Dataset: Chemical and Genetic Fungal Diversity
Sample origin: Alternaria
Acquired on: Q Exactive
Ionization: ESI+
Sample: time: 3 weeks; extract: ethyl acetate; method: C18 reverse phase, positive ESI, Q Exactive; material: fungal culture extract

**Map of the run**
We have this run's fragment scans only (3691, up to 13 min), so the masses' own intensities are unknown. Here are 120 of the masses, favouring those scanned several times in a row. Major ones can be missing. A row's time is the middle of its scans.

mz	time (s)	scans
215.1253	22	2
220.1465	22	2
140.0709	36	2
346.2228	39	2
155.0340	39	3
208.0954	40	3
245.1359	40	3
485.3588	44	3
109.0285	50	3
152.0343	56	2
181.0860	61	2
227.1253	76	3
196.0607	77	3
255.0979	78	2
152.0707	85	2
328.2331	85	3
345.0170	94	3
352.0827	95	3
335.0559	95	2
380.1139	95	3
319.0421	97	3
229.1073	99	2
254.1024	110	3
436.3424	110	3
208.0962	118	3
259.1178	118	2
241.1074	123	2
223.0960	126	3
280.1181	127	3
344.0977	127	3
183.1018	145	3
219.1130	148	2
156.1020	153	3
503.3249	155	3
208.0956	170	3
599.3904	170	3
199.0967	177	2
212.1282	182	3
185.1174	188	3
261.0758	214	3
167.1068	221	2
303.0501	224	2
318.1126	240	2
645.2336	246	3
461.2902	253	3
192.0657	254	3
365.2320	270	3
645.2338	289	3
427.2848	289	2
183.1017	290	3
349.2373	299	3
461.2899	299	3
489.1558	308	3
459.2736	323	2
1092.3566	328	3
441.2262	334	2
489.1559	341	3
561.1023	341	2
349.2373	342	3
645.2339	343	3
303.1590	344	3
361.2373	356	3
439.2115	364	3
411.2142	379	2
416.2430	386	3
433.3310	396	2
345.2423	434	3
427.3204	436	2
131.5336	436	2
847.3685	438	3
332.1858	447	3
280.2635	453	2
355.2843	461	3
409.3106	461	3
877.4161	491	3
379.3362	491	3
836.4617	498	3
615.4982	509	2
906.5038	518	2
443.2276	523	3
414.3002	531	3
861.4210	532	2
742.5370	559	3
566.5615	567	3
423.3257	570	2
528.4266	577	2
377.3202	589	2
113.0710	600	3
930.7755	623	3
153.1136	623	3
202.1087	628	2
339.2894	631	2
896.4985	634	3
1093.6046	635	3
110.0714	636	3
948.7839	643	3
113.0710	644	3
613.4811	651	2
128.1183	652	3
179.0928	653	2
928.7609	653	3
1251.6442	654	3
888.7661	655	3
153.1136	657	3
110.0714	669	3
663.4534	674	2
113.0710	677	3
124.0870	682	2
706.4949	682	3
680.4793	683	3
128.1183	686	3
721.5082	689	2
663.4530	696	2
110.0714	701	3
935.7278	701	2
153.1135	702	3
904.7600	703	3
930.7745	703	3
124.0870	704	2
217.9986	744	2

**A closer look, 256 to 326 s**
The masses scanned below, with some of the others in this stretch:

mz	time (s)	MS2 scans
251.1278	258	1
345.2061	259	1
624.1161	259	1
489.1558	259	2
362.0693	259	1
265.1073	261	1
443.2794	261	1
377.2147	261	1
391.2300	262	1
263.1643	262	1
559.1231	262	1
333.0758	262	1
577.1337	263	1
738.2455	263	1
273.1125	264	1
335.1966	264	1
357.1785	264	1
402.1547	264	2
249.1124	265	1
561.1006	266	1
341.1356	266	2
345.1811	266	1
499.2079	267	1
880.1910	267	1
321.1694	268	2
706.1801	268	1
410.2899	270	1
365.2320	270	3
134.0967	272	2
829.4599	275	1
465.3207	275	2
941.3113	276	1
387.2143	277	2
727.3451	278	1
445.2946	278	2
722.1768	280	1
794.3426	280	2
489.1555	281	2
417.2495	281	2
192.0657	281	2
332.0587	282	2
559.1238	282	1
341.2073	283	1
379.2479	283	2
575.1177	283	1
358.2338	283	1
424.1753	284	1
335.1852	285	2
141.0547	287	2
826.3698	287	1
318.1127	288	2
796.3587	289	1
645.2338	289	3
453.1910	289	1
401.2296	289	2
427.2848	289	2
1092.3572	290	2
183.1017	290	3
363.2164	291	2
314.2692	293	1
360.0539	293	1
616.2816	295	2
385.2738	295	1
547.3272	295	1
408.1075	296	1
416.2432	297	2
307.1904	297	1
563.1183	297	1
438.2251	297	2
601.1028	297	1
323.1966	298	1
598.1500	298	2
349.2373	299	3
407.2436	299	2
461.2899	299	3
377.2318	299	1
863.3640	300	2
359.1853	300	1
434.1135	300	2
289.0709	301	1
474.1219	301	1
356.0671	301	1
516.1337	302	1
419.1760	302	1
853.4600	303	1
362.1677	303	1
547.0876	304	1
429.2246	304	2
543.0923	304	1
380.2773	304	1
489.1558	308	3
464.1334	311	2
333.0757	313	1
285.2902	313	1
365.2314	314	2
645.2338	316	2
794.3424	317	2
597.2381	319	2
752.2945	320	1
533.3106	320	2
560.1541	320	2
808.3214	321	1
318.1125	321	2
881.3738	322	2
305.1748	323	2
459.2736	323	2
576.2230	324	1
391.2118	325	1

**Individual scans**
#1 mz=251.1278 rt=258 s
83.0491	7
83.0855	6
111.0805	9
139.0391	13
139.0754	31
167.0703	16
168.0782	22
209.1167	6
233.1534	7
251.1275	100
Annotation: C14H19O4+; most likely C14H18O4 as [M+H]+. No structure assigned.
Assigned peaks:
83.0491 C5H7O+ (loss of C9H12O3)
83.0855 C6H11+ (loss of C8H8O4)
111.0805 C7H11O+ (loss of C7H8O3)
139.0391 C7H7O3+ (loss of C7H12O)
139.0754 C8H11O2+ (loss of C6H8O2)
167.0703 C9H11O3+ (loss of C5H8O)
168.0782 C9H12O3+•
209.1167 C12H17O3+ (loss of C2H2O)
251.1275 precursor

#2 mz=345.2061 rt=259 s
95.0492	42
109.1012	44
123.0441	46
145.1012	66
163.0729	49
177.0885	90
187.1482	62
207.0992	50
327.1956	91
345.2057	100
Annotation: Composition C21H29O4+; not identified further.
Assigned peaks:
95.0492 C6H7O+
109.1012 C8H13+
123.0441 C7H7O2+
145.1012 C11H13+
187.1482 C14H19+ (loss of C7H10O4)
327.1956 C21H27O3+ (loss of H2O)
345.2057 precursor

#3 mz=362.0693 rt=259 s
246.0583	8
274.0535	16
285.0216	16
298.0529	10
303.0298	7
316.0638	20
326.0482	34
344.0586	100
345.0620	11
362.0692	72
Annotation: Ion formula probably C17H16NO6S+.
Assigned peaks:
246.0583 C13H12NO2S+ (loss of C4H4O4)
274.0535 C14H12NO3S+ (loss of C3H4O3)
285.0216 C15H9O4S+ (loss of C2H7NO2)
298.0529 C16H12NO3S+ (loss of CH2O2 + H2O)
316.0638 C16H14NO4S+ (loss of CH2O2)
326.0482 C17H12NO4S+ (loss of 2 H2O)
344.0586 C17H14NO5S+ (loss of H2O)
362.0692 precursor

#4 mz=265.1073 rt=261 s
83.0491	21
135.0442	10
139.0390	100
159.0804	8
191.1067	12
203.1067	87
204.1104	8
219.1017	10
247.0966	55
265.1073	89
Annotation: Composition C14H17O5+; not identified further.
Assigned peaks:
83.0491 C5H7O+ (loss of C9H10O4)
135.0442 C8H7O2+ (loss of C6H10O3)
139.0390 C7H7O3+ (loss of C7H10O2)
159.0804 C11H11O+ (loss of C3H6O4)
191.1067 C12H15O2+ (loss of C2H2O3)
203.1067 C13H15O2+ (loss of CH2O3)
219.1017 C13H15O3+ (loss of CH2O2)
247.0966 C14H15O4+ (loss of H2O)
265.1073 precursor

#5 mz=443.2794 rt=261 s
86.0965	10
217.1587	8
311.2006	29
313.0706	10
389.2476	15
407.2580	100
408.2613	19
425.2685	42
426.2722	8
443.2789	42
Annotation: Composition C27H39O5+; not identified further.
Assigned peaks:
217.1587 C15H21O+
311.2006 C21H27O2+ (loss of C6H12O3)
389.2476 C27H33O2+ (loss of 3 H2O)
407.2580 C27H35O3+ (loss of 2 H2O)
425.2685 C27H37O4+ (loss of H2O)
443.2789 precursor

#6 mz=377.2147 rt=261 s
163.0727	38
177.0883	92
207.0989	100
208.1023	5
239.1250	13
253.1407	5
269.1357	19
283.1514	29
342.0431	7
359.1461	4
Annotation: [M+H]+ of C14H28N6O6; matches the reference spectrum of O(C)CN(COC)c1nc(N(CO)COC)nc(N(COC)COC)n1.
Assigned peaks:
163.0727 C6H7N6+
177.0883 C7H9N6+
207.0989 C8H11N6O+
283.1514 C11H19N6O3+

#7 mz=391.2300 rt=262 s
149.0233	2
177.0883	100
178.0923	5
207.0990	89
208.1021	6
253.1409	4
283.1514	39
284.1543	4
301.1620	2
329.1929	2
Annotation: Hexa(methoxymethyl)melamine, C15H30N6O6, [M+H]+, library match (level 2). SMILES COCN(COC)c1nc(N(COC)COC)nc(N(COC)COC)n1. Compound class: Organic nitrogen compounds > Organonitrogen compounds.
Assigned peaks:
177.0883 C7H9N6+
207.0990 C8H11N6O+
301.1620 C11H21N6O4+ (loss of C4H10O2)
329.1929 C13H25N6O4+ (loss of C2H6O2)

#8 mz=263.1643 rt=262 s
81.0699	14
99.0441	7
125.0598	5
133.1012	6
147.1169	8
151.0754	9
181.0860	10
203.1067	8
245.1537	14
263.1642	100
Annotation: C16H23O3+; most likely C16H22O3 as [M+H]+. No structure assigned.
Assigned peaks:
81.0699 C6H9+ (loss of C10H14O3)
99.0441 C5H7O2+ (loss of C11H16O)
125.0598 C7H9O2+ (loss of C9H14O)
133.1012 C10H13+ (loss of C6H10O3)
147.1169 C11H15+ (loss of C5H8O3)
151.0754 C9H11O2+ (loss of C7H12O)
181.0860 C10H13O3+ (loss of C6H10)
203.1067 C13H15O2+ (loss of C3H8O)
245.1537 C16H21O2+ (loss of H2O)
263.1642 precursor

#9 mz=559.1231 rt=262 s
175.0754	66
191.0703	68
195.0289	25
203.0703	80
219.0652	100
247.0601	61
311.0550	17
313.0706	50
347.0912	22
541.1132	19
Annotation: Composition C30H23O11+; not identified further.
Assigned peaks:
175.0754 C11H11O2+
191.0703 C11H11O3+
195.0289 C9H7O5+
203.0703 C12H11O3+
219.0652 C12H11O4+
247.0601 C13H11O5+
311.0550 C17H11O6+
313.0706 C17H13O6+
347.0912 C21H15O5+
541.1132 C30H21O10+ (loss of H2O)

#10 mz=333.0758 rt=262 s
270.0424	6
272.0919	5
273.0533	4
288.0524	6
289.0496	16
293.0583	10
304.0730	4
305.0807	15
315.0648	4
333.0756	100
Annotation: Composition C20H13O5+; not identified further.
Possible structures for C20H12O5 [M+H]+ (probability):
O=C1CCC(O)=c2c1c(O)cc1c3ccc(O)c4c3-c(ccc4=O)c21, p=0.22
1,4,9-trihydroxy-1,2-dihydroperylene-3,10-dione, O=c1ccc2c3c(c4ccc(O)c5c(=O)ccc2c45)C(O)CC(O)=c13, p=0.20
Halenaquinone, CC12CCC(=O)c3coc(c31)C(=O)c1cc3c(cc12)C(=O)C=CC3=O, p=0.07
other, p=0.51
Assigned peaks:
304.0730 C19H12O4+•
305.0807 C19H13O4+ (loss of CO)
315.0648 C20H11O4+ (loss of H2O)
333.0756 precursor

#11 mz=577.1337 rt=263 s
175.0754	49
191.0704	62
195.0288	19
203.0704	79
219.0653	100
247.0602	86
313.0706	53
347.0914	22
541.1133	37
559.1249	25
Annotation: C30H25O12+; most likely C30H24O12 as [M+H]+. No structure assigned.
Assigned peaks:
175.0754 C11H11O2+
191.0704 C11H11O3+
195.0288 C9H7O5+
203.0704 C12H11O3+
219.0653 C12H11O4+
247.0602 C13H11O5+
313.0706 C17H13O6+
347.0914 C21H15O5+
541.1133 C30H21O10+ (loss of 2 H2O)
559.1249 C30H23O11+ (loss of H2O)

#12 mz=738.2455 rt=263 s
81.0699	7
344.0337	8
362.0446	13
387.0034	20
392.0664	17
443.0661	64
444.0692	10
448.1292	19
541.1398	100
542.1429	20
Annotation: Formula only (level 4): C30H40O20, [M+NH4]+.
Assigned peaks:
81.0699 C6H9+
387.0034 C10H11O16+
392.0664 C10H18NO15+
443.0661 C14H19O16+
448.1292 C14H26NO15+
541.1398 C20H29O17+ (loss of C10H15NO3)

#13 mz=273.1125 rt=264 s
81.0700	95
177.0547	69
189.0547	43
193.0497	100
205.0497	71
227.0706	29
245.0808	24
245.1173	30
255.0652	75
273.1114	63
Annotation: Composition C16H17O4+; not identified further.
Assigned peaks:
81.0700 C6H9+ (loss of C10H8O4)
177.0547 C10H9O3+ (loss of C6H8O)
189.0547 C11H9O3+ (loss of C5H8O)
193.0497 C10H9O4+ (loss of C6H8)
205.0497 C11H9O4+ (loss of C5H8)
227.0706 C14H11O3+ (loss of C2H6O)
245.0808 C14H13O4+ (loss of C2H4)
245.1173 C15H17O3+ (loss of CO)
273.1114 precursor

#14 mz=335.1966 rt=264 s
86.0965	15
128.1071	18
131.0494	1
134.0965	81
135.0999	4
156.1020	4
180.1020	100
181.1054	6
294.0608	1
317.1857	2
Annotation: C18H27N2O4+; most likely C18H26N2O4 as [M+H]+. No structure assigned. Likely class: Carboxylic acids and derivatives.
Possible structures for C18H26N2O4 [M+H]+ (probability):
Simplicilliumtide H, CCC(C)C(NC(C)=O)C(=O)N(C)C(Cc1ccccc1)C(=O)O, p=0.24
CC(=O)NC(CC(C)C)C(=O)N(C)C(Cc1ccccc1)C(=O)O (in silico), p=0.06
other, p=0.70
Assigned peaks:
86.0965 C5H12N+
128.1071 C7H14NO+
134.0965 C9H12N+
180.1020 C10H14NO2+ (loss of C8H13NO2)

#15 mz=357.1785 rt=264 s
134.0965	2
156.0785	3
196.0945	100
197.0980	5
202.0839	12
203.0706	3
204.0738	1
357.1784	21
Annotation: Elutes with scan 14, and the two masses fit one molecule, C18H26N2O4, as [M+H]+ there and [M+Na]+ here. So this ion is probably C18H26N2NaO4+.
Possible structures for C18H26N2O4 [M+Na]+ (probability):
Simplicilliumtide H, CCC(C)C(NC(C)=O)C(=O)N(C)C(Cc1ccccc1)C(=O)O, p=0.28
CC(=O)NC(CC(C)C)C(=O)N(C)C(Cc1ccccc1)C(=O)O (in silico), p=0.10
CC(NC(=O)C(C)(C)C)C(=O)N(C)C(Cc1ccccc1)C(=O)O, p=0.06
other, p=0.56
Assigned peaks:
196.0945 C8H15NNaO3+ (loss of C10H11NO)
202.0839 C10H13NNaO2+ (loss of C8H13NO2)
357.1784 precursor

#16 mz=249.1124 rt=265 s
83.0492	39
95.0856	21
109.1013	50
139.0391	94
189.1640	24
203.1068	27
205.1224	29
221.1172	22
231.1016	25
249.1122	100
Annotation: Composition C14H17O4+; not identified further.
Assigned peaks:
83.0492 C5H7O+ (loss of C9H10O3)
95.0856 C7H11+ (loss of C7H6O4)
109.1013 C8H13+ (loss of C6H4O4)
139.0391 C7H7O3+ (loss of C7H10O)
203.1068 C13H15O2+ (loss of CH2O2)
205.1224 C13H17O2+ (loss of CO2)
221.1172 C13H17O3+ (loss of CO)
231.1016 C14H15O3+ (loss of H2O)
249.1122 precursor

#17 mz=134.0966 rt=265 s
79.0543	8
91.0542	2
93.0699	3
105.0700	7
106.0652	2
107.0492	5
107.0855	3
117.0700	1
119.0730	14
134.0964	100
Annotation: Composition C9H12N+; not identified further. Possibly formed in the source.
Assigned peaks:
79.0543 C6H7+ (loss of C3H5N)
91.0542 C7H7+ (loss of C2H5N)
93.0699 C7H9+ (loss of C2H3N)
105.0700 C8H9+ (loss of CH3N)
106.0652 C7H8N+ (loss of C2H4)
107.0855 C8H11+ (loss of HCN)
117.0700 C9H9+ (loss of NH3)
119.0730 C8H9N+•
134.0964 precursor

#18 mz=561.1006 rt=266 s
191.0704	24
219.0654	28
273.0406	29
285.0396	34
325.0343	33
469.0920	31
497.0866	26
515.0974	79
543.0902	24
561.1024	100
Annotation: C29H21O12+; most likely C29H20O12 as [M+H]+. No structure assigned.
Possible structures for C29H20O12 [M+H]+ (probability):
Alternarlactone B, COc1cc(O)c2c(c1)C1=CC(=O)C3(O)Oc4c(O)cc5oc(=O)c6c(O)cc(OC)cc6c5c4C3C1(C)OC2=O, p=0.11
Verrulactone E, COc1cc(O)c2c(c1)C1=CC(=O)C3(O)c4c(OC)cc(O)c5c(=O)oc6cc(O)c(O)c(c6c45)C3C1(C)OC2=O, p=0.05
other, p=0.84
Assigned peaks:
191.0704 C11H11O3+
219.0654 C12H11O4+
285.0396 C15H9O6+
325.0343 C17H9O7+
469.0920 C27H17O8+ (loss of C2H4O4)
497.0866 C28H17O9+ (loss of CH2O2 + H2O)
515.0974 C28H19O10+ (loss of CH2O2)
561.1024 precursor

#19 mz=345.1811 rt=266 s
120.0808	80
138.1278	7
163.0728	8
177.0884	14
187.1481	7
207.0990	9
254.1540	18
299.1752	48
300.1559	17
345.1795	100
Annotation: C19H25N2O4+; most likely C19H24N2O4 as [M+H]+. No structure assigned. Likely class: Carboxylic acids and derivatives.
Assigned peaks:
120.0808 C8H10N+
138.1278 C9H16N+
187.1481 C14H19+ (loss of C5H6N2O4)
254.1540 C17H20NO+ (loss of C2H5NO3)
299.1752 C18H23N2O2+ (loss of CH2O2)
345.1795 precursor

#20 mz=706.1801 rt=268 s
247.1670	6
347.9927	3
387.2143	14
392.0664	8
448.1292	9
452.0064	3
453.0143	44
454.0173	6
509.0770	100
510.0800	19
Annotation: Ion C27H31F3N5O14+; neutral C27H30F3N5O14, RDBE 14; structure open.
Assigned peaks:
247.1670 C14H22F3+
392.0664 C9H13F3N5O9+
453.0143 C13H8F3N4O11+

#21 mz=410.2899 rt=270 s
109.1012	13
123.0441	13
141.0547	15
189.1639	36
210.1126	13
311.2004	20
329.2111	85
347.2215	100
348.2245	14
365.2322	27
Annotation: C23H40NO5+; most likely C23H36O5 as [M+NH4]+. No structure assigned. Likely class: Prenol lipids.
Assigned peaks:
109.1012 C8H13+
123.0441 C7H7O2+
141.0547 C7H9O3+
189.1639 C14H21+
210.1126 C11H16NO3+
311.2004 C21H27O2+
329.2111 C21H29O3+
347.2215 C21H31O4+
365.2322 C21H33O5+ (loss of C2H7N)

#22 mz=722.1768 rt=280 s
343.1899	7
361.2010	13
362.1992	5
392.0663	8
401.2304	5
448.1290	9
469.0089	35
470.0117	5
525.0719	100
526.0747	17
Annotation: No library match. No confident formula.

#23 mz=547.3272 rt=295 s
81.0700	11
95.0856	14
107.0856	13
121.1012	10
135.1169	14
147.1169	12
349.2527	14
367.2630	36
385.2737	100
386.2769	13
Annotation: C31H47O8+; most likely C31H46O8 as [M+H]+. No structure assigned.
Assigned peaks:
81.0700 C6H9+
95.0856 C7H11+
107.0856 C8H11+
121.1012 C9H13+
135.1169 C10H15+
147.1169 C11H15+
349.2527 C25H33O+ (loss of C6H14O7)
367.2630 C25H35O2+ (loss of C6H12O6)
385.2737 C25H37O3+ (loss of C6H10O5)

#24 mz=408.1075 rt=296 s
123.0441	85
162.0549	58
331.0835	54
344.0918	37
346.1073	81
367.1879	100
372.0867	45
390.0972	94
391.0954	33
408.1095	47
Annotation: C22H18NO7+; most likely C22H17NO7 as [M+H]+. No structure assigned.
Assigned peaks:
123.0441 C7H7O2+
162.0549 C9H8NO2+
331.0835 C20H13NO4+•
344.0918 C21H14NO4+ (loss of CH2O2 + H2O)
346.1073 C21H16NO4+ (loss of CH2O3)
372.0867 C22H14NO5+ (loss of 2 H2O)
390.0972 C22H16NO6+ (loss of H2O)
408.1095 precursor

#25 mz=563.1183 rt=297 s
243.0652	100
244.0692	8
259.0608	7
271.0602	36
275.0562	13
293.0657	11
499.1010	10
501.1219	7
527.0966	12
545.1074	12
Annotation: Ion formula probably C29H23O12+.
Assigned peaks:
243.0652 C14H11O4+
259.0608 C14H11O5+
271.0602 C15H11O5+
293.0657 C14H13O7+
499.1010 C28H19O9+ (loss of CH2O2 + H2O)
527.0966 C29H19O10+ (loss of 2 H2O)
545.1074 C29H21O11+ (loss of H2O)

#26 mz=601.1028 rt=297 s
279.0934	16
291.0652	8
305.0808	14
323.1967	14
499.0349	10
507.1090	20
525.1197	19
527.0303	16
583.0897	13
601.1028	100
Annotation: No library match. No confident formula.

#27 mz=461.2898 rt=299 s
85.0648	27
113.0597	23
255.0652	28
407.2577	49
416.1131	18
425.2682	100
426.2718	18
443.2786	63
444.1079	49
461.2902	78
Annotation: C27H41O6+; most likely C27H40O6 as [M+H]+. No structure assigned.
Assigned peaks:
85.0648 C5H9O+
113.0597 C6H9O2+
407.2577 C27H35O3+ (loss of 3 H2O)
425.2682 C27H37O4+ (loss of 2 H2O)
443.2786 C27H39O5+ (loss of H2O)
461.2902 precursor

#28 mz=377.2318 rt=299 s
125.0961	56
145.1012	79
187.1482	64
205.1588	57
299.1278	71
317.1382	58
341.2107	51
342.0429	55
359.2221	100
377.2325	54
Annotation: C22H33O5+; most likely C22H32O5 as [M+H]+. No structure assigned.
Assigned peaks:
125.0961 C8H13O+
145.1012 C11H13+
187.1482 C14H19+ (loss of C8H14O5)
205.1588 C14H21O+ (loss of C8H12O4)
341.2107 C22H29O3+ (loss of 2 H2O)
359.2221 C22H31O4+ (loss of H2O)
377.2325 precursor

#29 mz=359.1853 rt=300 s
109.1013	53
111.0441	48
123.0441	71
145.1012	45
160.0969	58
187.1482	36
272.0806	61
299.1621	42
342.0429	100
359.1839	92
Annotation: C21H27O5+; most likely C21H26O5 as [M+H]+. No structure assigned. A better scan would help confirm this.
Possible structures (probability):
CC(C=O)=CCCC(C)C1=CCC2(C)OC3=C(CC12)C(=O)C(=O)CC3O as [M+H]+ (in silico), p=0.09
CC1CC2=C(CC3C(C)(CCC4(O)C(C)(C)C5OC5C(=O)C34C)O2)C(=O)O1 as [M+H-H2O]+, p=0.03
other, p=0.88
Assigned peaks:
109.1013 C8H13+
111.0441 C6H7O2+
123.0441 C7H7O2+
145.1012 C11H13+
187.1482 C14H19+ (loss of C7H8O5)
359.1839 precursor

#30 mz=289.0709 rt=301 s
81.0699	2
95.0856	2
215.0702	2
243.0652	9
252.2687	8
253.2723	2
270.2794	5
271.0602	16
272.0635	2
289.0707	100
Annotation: C15H13O6+; most likely C15H12O6 as [M+H]+. No structure assigned.
Assigned peaks:
215.0702 C13H11O3+ (loss of C2H2O3)
243.0652 C14H11O4+ (loss of CH2O2)
271.0602 C15H11O5+ (loss of H2O)
289.0707 precursor

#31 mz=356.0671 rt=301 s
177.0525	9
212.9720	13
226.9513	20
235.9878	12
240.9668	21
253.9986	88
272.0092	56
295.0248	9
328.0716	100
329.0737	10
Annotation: Ion formula probably C19H15O5S+. The selected precursor is its M+1 isotope peak.

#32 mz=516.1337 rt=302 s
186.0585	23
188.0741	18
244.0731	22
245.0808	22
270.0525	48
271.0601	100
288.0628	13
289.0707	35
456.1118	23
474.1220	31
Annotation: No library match. Candidate ion formulas, none certain: C25H26NO9S+, score 0.12. Precursor loses C2H4O2 to 456.1118.

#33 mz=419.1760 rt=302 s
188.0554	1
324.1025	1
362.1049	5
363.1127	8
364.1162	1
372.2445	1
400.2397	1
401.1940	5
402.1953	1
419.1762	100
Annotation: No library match. No confident formula. Precursor loses C4H8 to 363.1127.

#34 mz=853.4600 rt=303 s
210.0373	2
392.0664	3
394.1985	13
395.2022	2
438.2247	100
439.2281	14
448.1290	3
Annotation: Ion formula probably C48H66N2NaO10+. Another ion of the same compound would help confirm this.
Assigned peaks:
394.1985 C22H29NNaO4+
438.2247 C24H33NNaO5+

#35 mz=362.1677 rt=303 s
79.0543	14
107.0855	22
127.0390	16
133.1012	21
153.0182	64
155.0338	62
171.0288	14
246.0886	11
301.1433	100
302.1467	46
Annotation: Ion formula probably C20H25O6+. The selected precursor is its M+1 isotope peak.

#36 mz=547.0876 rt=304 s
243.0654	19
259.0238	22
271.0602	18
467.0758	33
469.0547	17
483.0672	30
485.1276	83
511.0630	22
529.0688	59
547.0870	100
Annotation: Composition C28H19O12+; not identified further. A better scan would help confirm this.

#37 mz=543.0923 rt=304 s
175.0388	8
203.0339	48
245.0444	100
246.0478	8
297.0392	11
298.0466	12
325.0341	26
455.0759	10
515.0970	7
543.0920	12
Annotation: C29H19O11+; most likely C29H18O11 as [M+H]+. No structure assigned.
Assigned peaks:
175.0388 C10H7O3+
203.0339 C11H7O4+
245.0444 C13H9O5+
297.0392 C16H9O6+
298.0466 C16H10O6+•
325.0341 C17H9O7+
455.0759 C26H15O8+ (loss of C3H4O3)
515.0970 C28H19O10+ (loss of CO)
543.0920 precursor

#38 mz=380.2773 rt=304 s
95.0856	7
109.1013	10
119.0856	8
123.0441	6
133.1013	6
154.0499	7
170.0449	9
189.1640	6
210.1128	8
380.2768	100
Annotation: Ion formula probably C20H39NNaO4+. Another ion of the same compound would help confirm this.
Assigned peaks:
95.0856 C7H11+
109.1013 C8H13+
119.0856 C9H11+
123.0441 C7H7O2+
133.1013 C10H13+
189.1640 C14H21+
380.2768 precursor

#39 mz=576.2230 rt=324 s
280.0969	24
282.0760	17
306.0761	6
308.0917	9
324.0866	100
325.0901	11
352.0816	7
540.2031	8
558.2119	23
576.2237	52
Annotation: C32H34NO9+; most likely C32H33NO9 as [M+H]+. No structure assigned.
Assigned peaks:
280.0969 C17H14NO3+
282.0760 C16H12NO4+
306.0761 C18H12NO4+
308.0917 C18H14NO4+
324.0866 C18H14NO5+
352.0816 C19H14NO6+
540.2031 C32H30NO7+ (loss of 2 H2O)
558.2119 C32H32NO8+ (loss of H2O)
576.2237 precursor

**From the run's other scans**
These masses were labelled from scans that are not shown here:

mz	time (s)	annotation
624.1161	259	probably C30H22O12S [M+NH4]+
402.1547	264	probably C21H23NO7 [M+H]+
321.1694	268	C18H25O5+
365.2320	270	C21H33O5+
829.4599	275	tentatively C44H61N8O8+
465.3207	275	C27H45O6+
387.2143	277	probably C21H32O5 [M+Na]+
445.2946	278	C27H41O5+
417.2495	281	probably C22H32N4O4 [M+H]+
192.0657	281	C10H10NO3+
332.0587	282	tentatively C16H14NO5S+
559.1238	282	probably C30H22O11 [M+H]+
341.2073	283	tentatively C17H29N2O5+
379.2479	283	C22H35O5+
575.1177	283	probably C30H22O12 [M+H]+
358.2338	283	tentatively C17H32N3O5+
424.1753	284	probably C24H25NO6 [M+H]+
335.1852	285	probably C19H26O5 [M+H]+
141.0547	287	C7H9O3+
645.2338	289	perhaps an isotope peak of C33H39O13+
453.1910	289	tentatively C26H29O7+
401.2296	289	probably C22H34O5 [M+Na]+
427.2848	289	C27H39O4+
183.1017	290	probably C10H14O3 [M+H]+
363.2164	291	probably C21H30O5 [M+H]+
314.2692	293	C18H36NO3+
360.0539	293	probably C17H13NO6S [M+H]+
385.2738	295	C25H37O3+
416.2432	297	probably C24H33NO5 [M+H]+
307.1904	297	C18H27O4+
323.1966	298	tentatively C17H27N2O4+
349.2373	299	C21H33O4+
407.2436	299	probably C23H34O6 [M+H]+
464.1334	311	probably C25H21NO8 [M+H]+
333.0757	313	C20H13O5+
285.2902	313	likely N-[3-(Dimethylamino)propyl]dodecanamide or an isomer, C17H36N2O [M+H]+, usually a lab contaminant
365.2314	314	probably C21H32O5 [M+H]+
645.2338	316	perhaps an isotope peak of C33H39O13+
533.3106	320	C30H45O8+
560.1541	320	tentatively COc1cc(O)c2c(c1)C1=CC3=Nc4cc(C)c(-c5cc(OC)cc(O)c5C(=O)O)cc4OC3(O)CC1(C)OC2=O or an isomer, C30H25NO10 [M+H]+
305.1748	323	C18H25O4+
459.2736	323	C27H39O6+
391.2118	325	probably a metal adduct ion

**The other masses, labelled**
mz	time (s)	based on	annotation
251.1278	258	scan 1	probably C14H18O4 [M+H]+
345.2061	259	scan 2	C21H29O4+
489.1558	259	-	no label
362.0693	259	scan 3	tentatively C17H16NO6S+
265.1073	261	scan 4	C14H17O5+
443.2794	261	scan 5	C27H39O5+
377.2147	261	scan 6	putatively COCN(CO)c1nc(N(COC)COC)nc(N(COC)COC)n1, C14H28N6O6 [M+H]+, usually a lab contaminant
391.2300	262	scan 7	putatively Hexa(methoxymethyl)melamine, C15H30N6O6 [M+H]+, usually a lab contaminant
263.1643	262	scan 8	probably C16H22O3 [M+H]+
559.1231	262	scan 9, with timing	probably [M+H-H2O]+ of the molecule that gives 577.1337 (C30H24O12)
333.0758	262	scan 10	C20H13O5+
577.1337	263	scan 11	probably C30H24O12 [M+H]+
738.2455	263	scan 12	probably C30H40O20 [M+NH4]+
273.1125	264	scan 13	C16H17O4+
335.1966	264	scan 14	probably C18H26N2O4 [M+H]+
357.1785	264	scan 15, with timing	probably [M+Na]+ of the molecule that gives 335.1966 (C18H26N2O4)
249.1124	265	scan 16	C14H17O4+
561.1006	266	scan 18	probably C29H20O12 [M+H]+
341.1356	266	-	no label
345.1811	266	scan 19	probably C19H24N2O4 [M+H]+
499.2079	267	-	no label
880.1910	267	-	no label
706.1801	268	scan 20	C27H31F3N5O14+
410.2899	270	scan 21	probably C23H36O5 [M+NH4]+
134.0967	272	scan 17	C9H12N+
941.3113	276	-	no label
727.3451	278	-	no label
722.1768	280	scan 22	no label
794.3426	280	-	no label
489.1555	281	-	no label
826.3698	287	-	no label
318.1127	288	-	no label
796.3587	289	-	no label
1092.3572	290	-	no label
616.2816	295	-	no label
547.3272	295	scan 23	probably C31H46O8 [M+H]+
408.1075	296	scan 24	probably C22H17NO7 [M+H]+
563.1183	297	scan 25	tentatively C29H23O12+
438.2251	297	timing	probably [M+Na]+ of the molecule that gives 416.2432 (C24H33NO5)
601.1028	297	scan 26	no label
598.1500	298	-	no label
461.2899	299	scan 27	probably C27H40O6 [M+H]+
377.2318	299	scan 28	probably C22H32O5 [M+H]+
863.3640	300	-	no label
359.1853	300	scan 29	probably C21H26O5 [M+H]+
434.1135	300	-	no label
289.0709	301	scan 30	probably C15H12O6 [M+H]+
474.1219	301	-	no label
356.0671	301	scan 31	perhaps an isotope peak of C19H15O5S+
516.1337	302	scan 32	no label
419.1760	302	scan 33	no label
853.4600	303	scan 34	tentatively C48H66N2NaO10+
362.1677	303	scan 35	perhaps an isotope peak of C20H25O6+
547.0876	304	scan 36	probably C28H19O12+
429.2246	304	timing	probably [M+Na]+ of the molecule that gives 407.2436 (C23H34O6)
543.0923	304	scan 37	probably C29H18O11 [M+H]+
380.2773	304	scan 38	tentatively C20H39NNaO4+
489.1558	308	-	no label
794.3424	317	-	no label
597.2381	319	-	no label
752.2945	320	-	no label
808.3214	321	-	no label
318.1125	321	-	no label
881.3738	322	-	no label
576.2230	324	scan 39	probably C32H33NO9 [M+H]+

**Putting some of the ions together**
- At 263 s, 2 masses probably come from one molecule, C30H24O12: 577.1337 [M+H]+ and 559.1231 [M+H-H2O]+.
- At 264 s, 2 masses probably come from one molecule, C18H26N2O4: 335.1966 [M+H]+ and 357.1785 [M+Na]+.
- At 297 s, 2 masses probably come from one molecule, C24H33NO5: 416.2432 [M+H]+ and 438.2251 [M+Na]+.
- At 299 s, 2 masses probably come from one molecule, C23H34O6: 407.2436 [M+H]+ and 429.2246 [M+Na]+.